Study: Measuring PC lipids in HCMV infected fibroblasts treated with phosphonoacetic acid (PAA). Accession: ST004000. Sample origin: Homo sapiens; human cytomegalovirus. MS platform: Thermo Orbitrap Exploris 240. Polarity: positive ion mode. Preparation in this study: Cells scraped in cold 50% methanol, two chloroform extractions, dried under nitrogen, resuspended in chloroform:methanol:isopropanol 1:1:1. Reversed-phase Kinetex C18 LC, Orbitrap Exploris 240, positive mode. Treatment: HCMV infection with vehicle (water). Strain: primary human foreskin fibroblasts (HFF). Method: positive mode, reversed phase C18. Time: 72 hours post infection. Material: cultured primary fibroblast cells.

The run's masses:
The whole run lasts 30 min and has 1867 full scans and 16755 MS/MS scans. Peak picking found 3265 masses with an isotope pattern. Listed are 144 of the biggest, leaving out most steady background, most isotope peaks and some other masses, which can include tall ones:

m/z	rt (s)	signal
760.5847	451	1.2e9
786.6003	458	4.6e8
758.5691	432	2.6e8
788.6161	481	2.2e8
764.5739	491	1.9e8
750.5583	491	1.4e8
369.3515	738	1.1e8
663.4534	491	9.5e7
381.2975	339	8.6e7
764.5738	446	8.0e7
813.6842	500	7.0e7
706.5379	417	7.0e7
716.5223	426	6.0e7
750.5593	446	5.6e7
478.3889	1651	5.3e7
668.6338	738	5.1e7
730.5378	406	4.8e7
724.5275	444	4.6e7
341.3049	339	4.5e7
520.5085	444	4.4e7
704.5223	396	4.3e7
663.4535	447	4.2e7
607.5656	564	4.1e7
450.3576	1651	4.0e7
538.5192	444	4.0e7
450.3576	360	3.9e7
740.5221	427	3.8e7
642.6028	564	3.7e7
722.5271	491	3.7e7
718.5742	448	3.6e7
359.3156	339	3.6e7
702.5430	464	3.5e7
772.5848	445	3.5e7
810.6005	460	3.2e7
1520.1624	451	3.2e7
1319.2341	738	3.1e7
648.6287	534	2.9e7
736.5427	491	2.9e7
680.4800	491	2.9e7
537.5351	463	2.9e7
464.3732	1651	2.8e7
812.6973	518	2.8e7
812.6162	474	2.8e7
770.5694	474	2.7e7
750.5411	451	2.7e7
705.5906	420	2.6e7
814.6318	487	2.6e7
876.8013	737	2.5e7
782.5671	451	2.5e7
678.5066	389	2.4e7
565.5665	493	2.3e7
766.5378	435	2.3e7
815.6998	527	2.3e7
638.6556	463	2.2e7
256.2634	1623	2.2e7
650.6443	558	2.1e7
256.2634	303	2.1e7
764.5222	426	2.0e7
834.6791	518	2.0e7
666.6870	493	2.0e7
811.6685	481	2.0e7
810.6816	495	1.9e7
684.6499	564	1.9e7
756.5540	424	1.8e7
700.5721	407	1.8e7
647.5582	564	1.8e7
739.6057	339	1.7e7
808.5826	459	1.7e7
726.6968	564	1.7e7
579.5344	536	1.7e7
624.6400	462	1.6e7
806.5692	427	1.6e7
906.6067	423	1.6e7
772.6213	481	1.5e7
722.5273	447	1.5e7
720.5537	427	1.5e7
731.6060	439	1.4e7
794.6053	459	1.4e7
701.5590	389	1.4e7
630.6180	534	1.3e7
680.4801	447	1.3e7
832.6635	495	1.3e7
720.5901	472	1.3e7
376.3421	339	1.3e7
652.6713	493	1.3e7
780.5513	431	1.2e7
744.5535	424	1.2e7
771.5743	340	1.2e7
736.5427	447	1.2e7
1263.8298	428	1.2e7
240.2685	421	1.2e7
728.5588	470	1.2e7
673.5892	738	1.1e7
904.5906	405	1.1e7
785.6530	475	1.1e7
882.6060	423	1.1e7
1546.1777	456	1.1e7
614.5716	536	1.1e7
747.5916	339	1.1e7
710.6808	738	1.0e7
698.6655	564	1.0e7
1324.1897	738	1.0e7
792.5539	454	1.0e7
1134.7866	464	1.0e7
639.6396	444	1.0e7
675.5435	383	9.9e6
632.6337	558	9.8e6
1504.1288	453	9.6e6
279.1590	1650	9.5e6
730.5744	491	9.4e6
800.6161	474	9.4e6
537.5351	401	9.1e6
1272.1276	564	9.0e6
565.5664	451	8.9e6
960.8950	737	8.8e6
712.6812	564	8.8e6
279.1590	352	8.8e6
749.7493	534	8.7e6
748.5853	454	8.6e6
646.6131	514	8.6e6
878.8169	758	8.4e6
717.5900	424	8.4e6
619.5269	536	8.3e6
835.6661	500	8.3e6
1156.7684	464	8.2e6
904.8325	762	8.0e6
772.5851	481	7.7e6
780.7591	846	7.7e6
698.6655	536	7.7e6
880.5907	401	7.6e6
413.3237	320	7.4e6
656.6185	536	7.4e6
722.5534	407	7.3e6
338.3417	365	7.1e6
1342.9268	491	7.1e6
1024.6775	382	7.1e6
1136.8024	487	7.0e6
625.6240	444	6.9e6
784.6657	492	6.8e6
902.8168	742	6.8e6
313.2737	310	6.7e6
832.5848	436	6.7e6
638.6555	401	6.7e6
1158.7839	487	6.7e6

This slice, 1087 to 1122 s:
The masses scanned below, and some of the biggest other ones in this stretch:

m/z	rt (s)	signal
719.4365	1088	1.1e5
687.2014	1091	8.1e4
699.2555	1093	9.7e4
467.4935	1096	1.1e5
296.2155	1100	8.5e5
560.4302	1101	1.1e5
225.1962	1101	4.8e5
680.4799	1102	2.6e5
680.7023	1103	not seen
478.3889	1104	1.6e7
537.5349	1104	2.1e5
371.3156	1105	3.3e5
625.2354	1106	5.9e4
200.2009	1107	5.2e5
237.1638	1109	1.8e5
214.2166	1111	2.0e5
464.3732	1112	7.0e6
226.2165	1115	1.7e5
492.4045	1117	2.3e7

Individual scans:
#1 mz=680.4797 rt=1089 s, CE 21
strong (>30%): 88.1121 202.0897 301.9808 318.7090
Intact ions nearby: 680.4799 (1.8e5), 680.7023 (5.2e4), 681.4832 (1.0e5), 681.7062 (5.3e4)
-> The ion is C42H67NO4P+. Another ion of the same compound would help confirm this. Confidence 0.93.

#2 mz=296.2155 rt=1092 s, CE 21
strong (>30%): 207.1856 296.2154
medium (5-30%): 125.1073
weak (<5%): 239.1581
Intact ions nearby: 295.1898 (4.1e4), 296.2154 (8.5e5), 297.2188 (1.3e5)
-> Candidate ion formulas, none certain: C16H30N3S+, score 0.85. If right, neutral C16H29N3S, [M+H]+. Assuming C16H30N3S+: fragment formulas: 207.1856 C13H23N2+, 125.1073 C7H13N2+. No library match.

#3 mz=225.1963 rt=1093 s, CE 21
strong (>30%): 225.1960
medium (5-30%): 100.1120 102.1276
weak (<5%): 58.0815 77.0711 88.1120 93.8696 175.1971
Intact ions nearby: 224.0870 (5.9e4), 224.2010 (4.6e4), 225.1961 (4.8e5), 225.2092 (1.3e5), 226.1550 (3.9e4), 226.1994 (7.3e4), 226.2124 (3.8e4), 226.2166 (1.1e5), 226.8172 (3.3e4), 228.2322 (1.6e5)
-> C13H24N2O, seen as [M+H]+; assigned to Dicyclohexylurea, O=C(NC1CCCCC1)NC1CCCCC1. Confidence 0.91.
Peaks: 77.0711 = C2H9N2O+ | 88.1120 = C5H14N+ | 100.1120 = C6H14N+ (piece *NC1CCCCC1) | 102.1276 = C6H16N+ | 225.1960 = C13H25N2O+ (precursor)
Possible structures for C13H24N2O [M+H]+ (probability): Dicyclohexylurea, O=C(NC1CCCCC1)NC1CCCCC1 0.91 | none of these 0.09

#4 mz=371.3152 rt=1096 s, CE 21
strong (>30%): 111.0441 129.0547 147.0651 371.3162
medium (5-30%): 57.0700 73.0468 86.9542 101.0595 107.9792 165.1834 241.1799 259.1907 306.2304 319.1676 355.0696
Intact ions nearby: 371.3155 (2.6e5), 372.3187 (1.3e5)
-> [M+H]+ of C22H42O4. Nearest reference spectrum Di(2-ethylhexyl) adipate, CCCCC(CC)COC(=O)CCCCC(=O)OCC(CC)CCCC; the fit is partial, so an isomer is as likely.
Peaks: 57.0700 = C4H9+ | 101.0595 = C5H9O2+ | 111.0441 = C6H7O2+ | 129.0547 = C6H9O3+ | 147.0651 = C6H11O4+ | 241.1799 = C14H25O3+ | 259.1907 = C14H27O4+ | 371.3162 = C22H43O4+ (precursor)

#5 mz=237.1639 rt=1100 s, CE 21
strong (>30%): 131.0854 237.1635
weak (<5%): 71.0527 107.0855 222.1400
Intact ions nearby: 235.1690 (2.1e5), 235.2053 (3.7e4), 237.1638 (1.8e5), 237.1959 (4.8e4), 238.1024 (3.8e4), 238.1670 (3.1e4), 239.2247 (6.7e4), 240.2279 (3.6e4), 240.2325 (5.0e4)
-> The ion is C18H21+. Confidence 0.99.
Peaks: 107.0855 = C8H11+ | 131.0854 = C10H11+ | 222.1400 = C17H18+• | 237.1635 = C18H21+ (precursor)
Possible structures (probability): 1,1-bis(3,5-dimethylphenyl)ethanol, Cc1cc(C)cc(C(C)(O)c2cc(C)cc(C)c2)c1 as [M+H-H2O]+ 0.08 | 4-[1-(3,4-dimethylphenyl)ethenyl]-1,2-dimethylbenzene, C=C(c1ccc(C)c(C)c1)c1ccc(C)c(C)c1 as [M+H]+ 0.05 | 1-[1-(3,5-dimethylphenyl)ethenyl]-3,5-dimethylbenzene, C=C(c1cc(C)cc(C)c1)c1cc(C)cc(C)c1 as [M+H]+ 0.04 | 1,1-bis(2,5-dimethylphenyl)ethanol, Cc1ccc(C)c(C(C)(O)c2cc(C)ccc2C)c1 as [M+H-H2O]+ 0.03 | none of these 0.80

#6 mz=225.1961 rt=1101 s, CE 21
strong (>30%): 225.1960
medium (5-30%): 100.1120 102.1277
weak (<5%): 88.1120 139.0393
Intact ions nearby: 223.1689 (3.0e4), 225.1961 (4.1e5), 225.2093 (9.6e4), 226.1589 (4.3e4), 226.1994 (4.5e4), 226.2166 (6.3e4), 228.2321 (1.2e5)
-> C13H24N2O, seen as [M+H]+; assigned to Dicyclohexylurea, O=C(NC1CCCCC1)NC1CCCCC1. Confidence 0.92.
Peaks: 88.1120 = C5H14N+ | 100.1120 = C6H14N+ (piece *NC1CCCCC1) | 102.1277 = C6H16N+ | 225.1960 = C13H25N2O+ (precursor)
Possible structures for C13H24N2O [M+H]+ (probability): Dicyclohexylurea, O=C(NC1CCCCC1)NC1CCCCC1 0.92 | none of these 0.08

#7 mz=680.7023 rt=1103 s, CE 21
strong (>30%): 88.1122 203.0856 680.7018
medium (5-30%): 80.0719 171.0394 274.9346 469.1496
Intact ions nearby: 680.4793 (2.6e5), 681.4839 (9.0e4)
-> Candidate ion formulas, none certain: C43H90N3O2+, score 0.13. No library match.

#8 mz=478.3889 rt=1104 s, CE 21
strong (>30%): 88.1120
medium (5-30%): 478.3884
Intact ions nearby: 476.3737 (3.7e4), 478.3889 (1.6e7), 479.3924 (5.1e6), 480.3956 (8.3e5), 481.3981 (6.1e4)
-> The ion is C29H52NO4+. Confidence 0.91. Likely class: Steroids and steroid derivatives.
Peaks: 88.1120 = C5H14N+ | 478.3884 = C29H52NO4+ (precursor)

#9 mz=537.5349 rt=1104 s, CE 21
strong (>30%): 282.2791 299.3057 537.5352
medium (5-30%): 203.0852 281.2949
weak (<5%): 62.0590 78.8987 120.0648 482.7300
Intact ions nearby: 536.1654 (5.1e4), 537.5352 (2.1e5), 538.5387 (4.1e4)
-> The ion is C34H69N2O2+. Confidence 1.00. Likely class: Fatty Acyls.
Peaks: 281.2949 = C18H37N2+ | 282.2791 = C18H36NO+ | 299.3057 = C18H39N2O+ | 537.5352 = C34H69N2O2+ (precursor)

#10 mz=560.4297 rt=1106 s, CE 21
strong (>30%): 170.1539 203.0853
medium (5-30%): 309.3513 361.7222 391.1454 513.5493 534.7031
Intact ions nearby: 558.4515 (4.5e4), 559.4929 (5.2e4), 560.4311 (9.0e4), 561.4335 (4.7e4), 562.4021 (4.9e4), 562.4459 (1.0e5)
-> Candidate ion formulas, none certain: C34H58NO5+, score 0.22. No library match.

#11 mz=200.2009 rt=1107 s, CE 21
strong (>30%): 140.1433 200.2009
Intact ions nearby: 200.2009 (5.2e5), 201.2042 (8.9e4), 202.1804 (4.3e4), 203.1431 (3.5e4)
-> C12H26NO+; most likely C12H25NO as [M+H]+. No structure assigned. Confidence 0.88.
Peaks: 140.1433 = C9H18N+ (C3H8O lost) | 200.2009 = C12H26NO+ (precursor)

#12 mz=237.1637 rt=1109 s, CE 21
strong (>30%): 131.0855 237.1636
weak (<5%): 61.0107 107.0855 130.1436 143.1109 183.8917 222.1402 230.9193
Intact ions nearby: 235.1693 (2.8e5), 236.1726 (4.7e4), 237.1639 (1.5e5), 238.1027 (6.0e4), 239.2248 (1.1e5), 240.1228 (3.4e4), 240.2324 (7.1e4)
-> The ion is C18H21+. Confidence 0.99.
Peaks: 107.0855 = C8H11+ | 131.0855 = C10H11+ | 237.1636 = C18H21+ (precursor)
Possible structures (probability): 1,1-bis(3,5-dimethylphenyl)ethanol, Cc1cc(C)cc(C(C)(O)c2cc(C)cc(C)c2)c1 as [M+H-H2O]+ 0.08 | 4-[1-(3,4-dimethylphenyl)ethenyl]-1,2-dimethylbenzene, C=C(c1ccc(C)c(C)c1)c1ccc(C)c(C)c1 as [M+H]+ 0.05 | 1-[1-(3,5-dimethylphenyl)ethenyl]-3,5-dimethylbenzene, C=C(c1cc(C)cc(C)c1)c1cc(C)cc(C)c1 as [M+H]+ 0.04 | 1,1-bis(2,5-dimethylphenyl)ethanol, Cc1ccc(C)c(C(C)(O)c2cc(C)ccc2C)c1 as [M+H-H2O]+ 0.03 | none of these 0.80

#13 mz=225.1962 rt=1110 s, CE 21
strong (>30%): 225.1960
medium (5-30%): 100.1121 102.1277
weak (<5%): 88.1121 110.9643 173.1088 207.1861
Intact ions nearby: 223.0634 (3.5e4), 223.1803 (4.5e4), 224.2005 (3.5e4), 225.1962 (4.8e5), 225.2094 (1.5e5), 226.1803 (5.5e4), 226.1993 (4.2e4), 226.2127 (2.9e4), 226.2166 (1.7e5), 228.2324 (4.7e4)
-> C13H24N2O, seen as [M+H]+; assigned to Dicyclohexylurea, O=C(NC1CCCCC1)NC1CCCCC1. Confidence 0.92. Likely class: Organic carbonic acids and derivatives.
Peaks: 88.1121 = C5H14N+ | 100.1121 = C6H14N+ (piece *NC1CCCCC1) | 102.1277 = C6H16N+ | 207.1861 = C13H23N2+ (H2O lost) | 225.1960 = C13H25N2O+ (precursor)
Possible structures for C13H24N2O [M+H]+ (probability): Dicyclohexylurea, O=C(NC1CCCCC1)NC1CCCCC1 0.92 | none of these 0.08

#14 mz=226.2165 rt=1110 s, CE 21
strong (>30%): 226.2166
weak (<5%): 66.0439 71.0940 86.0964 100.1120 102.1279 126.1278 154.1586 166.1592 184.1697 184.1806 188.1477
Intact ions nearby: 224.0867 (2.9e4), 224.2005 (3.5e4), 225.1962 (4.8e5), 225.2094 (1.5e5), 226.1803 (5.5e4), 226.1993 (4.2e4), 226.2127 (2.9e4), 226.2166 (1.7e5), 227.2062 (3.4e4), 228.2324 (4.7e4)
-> Tentative composition C14H28NO+. Confidence 0.84.
Peaks: 86.0964 = C5H12N+ | 100.1120 = C6H14N+ | 102.1279 = C6H16N+ | 126.1278 = C8H16N+ | 154.1586 = C10H20N+ (C4H8O lost) | 166.1592 = C11H20N+ (C3H8O lost) | 184.1697 = C11H22NO+ (C3H6 lost) | 226.2166 = C14H28NO+ (precursor)

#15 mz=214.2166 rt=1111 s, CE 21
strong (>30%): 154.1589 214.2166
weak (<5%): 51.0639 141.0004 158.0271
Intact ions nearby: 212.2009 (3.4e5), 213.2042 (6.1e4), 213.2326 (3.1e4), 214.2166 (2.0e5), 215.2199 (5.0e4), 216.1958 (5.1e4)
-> C13H28NO+; most likely C13H27NO as [M+H]+. No structure assigned. Confidence 0.94.
Peaks: 154.1589 = C10H20N+ (C3H8O lost) | 214.2166 = C13H28NO+ (precursor)

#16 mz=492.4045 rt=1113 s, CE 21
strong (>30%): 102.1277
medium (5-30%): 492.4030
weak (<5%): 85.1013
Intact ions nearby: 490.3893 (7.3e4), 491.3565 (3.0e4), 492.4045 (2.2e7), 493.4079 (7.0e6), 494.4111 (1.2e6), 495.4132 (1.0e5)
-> Tentative composition C30H54NO4+. Confidence 0.81.
Peaks: 85.1013 = C6H13+ | 492.4030 = C30H54NO4+ (precursor)

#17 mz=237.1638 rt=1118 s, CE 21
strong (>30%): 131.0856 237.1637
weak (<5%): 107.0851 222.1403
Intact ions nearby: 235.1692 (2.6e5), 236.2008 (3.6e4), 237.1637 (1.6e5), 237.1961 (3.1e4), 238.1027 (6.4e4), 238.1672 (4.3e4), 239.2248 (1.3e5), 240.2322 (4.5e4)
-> The ion is C18H21+. Confidence 0.99.
Peaks: 107.0851 = C8H11+ | 131.0856 = C10H11+ | 237.1637 = C18H21+ (precursor)
Possible structures (probability): 1,1-bis(3,5-dimethylphenyl)ethanol, Cc1cc(C)cc(C(C)(O)c2cc(C)cc(C)c2)c1 as [M+H-H2O]+ 0.08 | 4-[1-(3,4-dimethylphenyl)ethenyl]-1,2-dimethylbenzene, C=C(c1ccc(C)c(C)c1)c1ccc(C)c(C)c1 as [M+H]+ 0.05 | 1-[1-(3,5-dimethylphenyl)ethenyl]-3,5-dimethylbenzene, C=C(c1cc(C)cc(C)c1)c1cc(C)cc(C)c1 as [M+H]+ 0.04 | 1,1-bis(2,5-dimethylphenyl)ethanol, Cc1ccc(C)c(C(C)(O)c2cc(C)ccc2C)c1 as [M+H-H2O]+ 0.03 | none of these 0.80

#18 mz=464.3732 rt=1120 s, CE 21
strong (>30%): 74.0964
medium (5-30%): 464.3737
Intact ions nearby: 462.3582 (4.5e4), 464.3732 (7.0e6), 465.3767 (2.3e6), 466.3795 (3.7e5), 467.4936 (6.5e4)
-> Tentative composition C28H50NO4+. Confidence 0.78.
Peaks: 74.0964 = C4H12N+ | 464.3737 = C28H50NO4+ (precursor)

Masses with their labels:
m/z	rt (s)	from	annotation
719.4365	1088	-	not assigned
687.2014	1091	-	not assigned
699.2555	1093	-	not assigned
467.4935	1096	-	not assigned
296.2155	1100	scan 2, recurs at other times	not assigned (perhaps background, or a peak's tail)
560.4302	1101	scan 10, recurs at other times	not assigned (perhaps background, or a peak's tail)
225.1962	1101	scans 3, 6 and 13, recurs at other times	Dicyclohexylurea, C13H24N2O [M+H]+, usually a lab contaminant (perhaps background, or a peak's tail)
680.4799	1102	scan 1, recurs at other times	probably C42H67NO4P+ (perhaps background, or a peak's tail)
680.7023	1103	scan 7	not assigned
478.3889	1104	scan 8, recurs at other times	C29H52NO4+ (perhaps background, or a peak's tail)
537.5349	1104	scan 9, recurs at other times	C34H69N2O2+ (perhaps background, or a peak's tail)
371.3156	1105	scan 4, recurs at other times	tentatively Di(2-ethylhexyl) adipate or an isomer, C22H42O4 [M+H]+, usually a lab contaminant (perhaps background, or a peak's tail)
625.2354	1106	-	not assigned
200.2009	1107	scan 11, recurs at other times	probably C12H25NO [M+H]+ (perhaps background, or a peak's tail)
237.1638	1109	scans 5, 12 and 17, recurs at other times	C18H21+ (perhaps background, or a peak's tail)
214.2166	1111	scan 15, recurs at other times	probably C13H27NO [M+H]+ (perhaps background, or a peak's tail)
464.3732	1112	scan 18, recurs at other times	tentatively C28H50NO4+ (perhaps background, or a peak's tail)
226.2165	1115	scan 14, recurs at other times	tentatively C14H28NO+ (perhaps background, or a peak's tail)
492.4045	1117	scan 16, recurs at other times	tentatively C30H54NO4+ (perhaps background, or a peak's tail)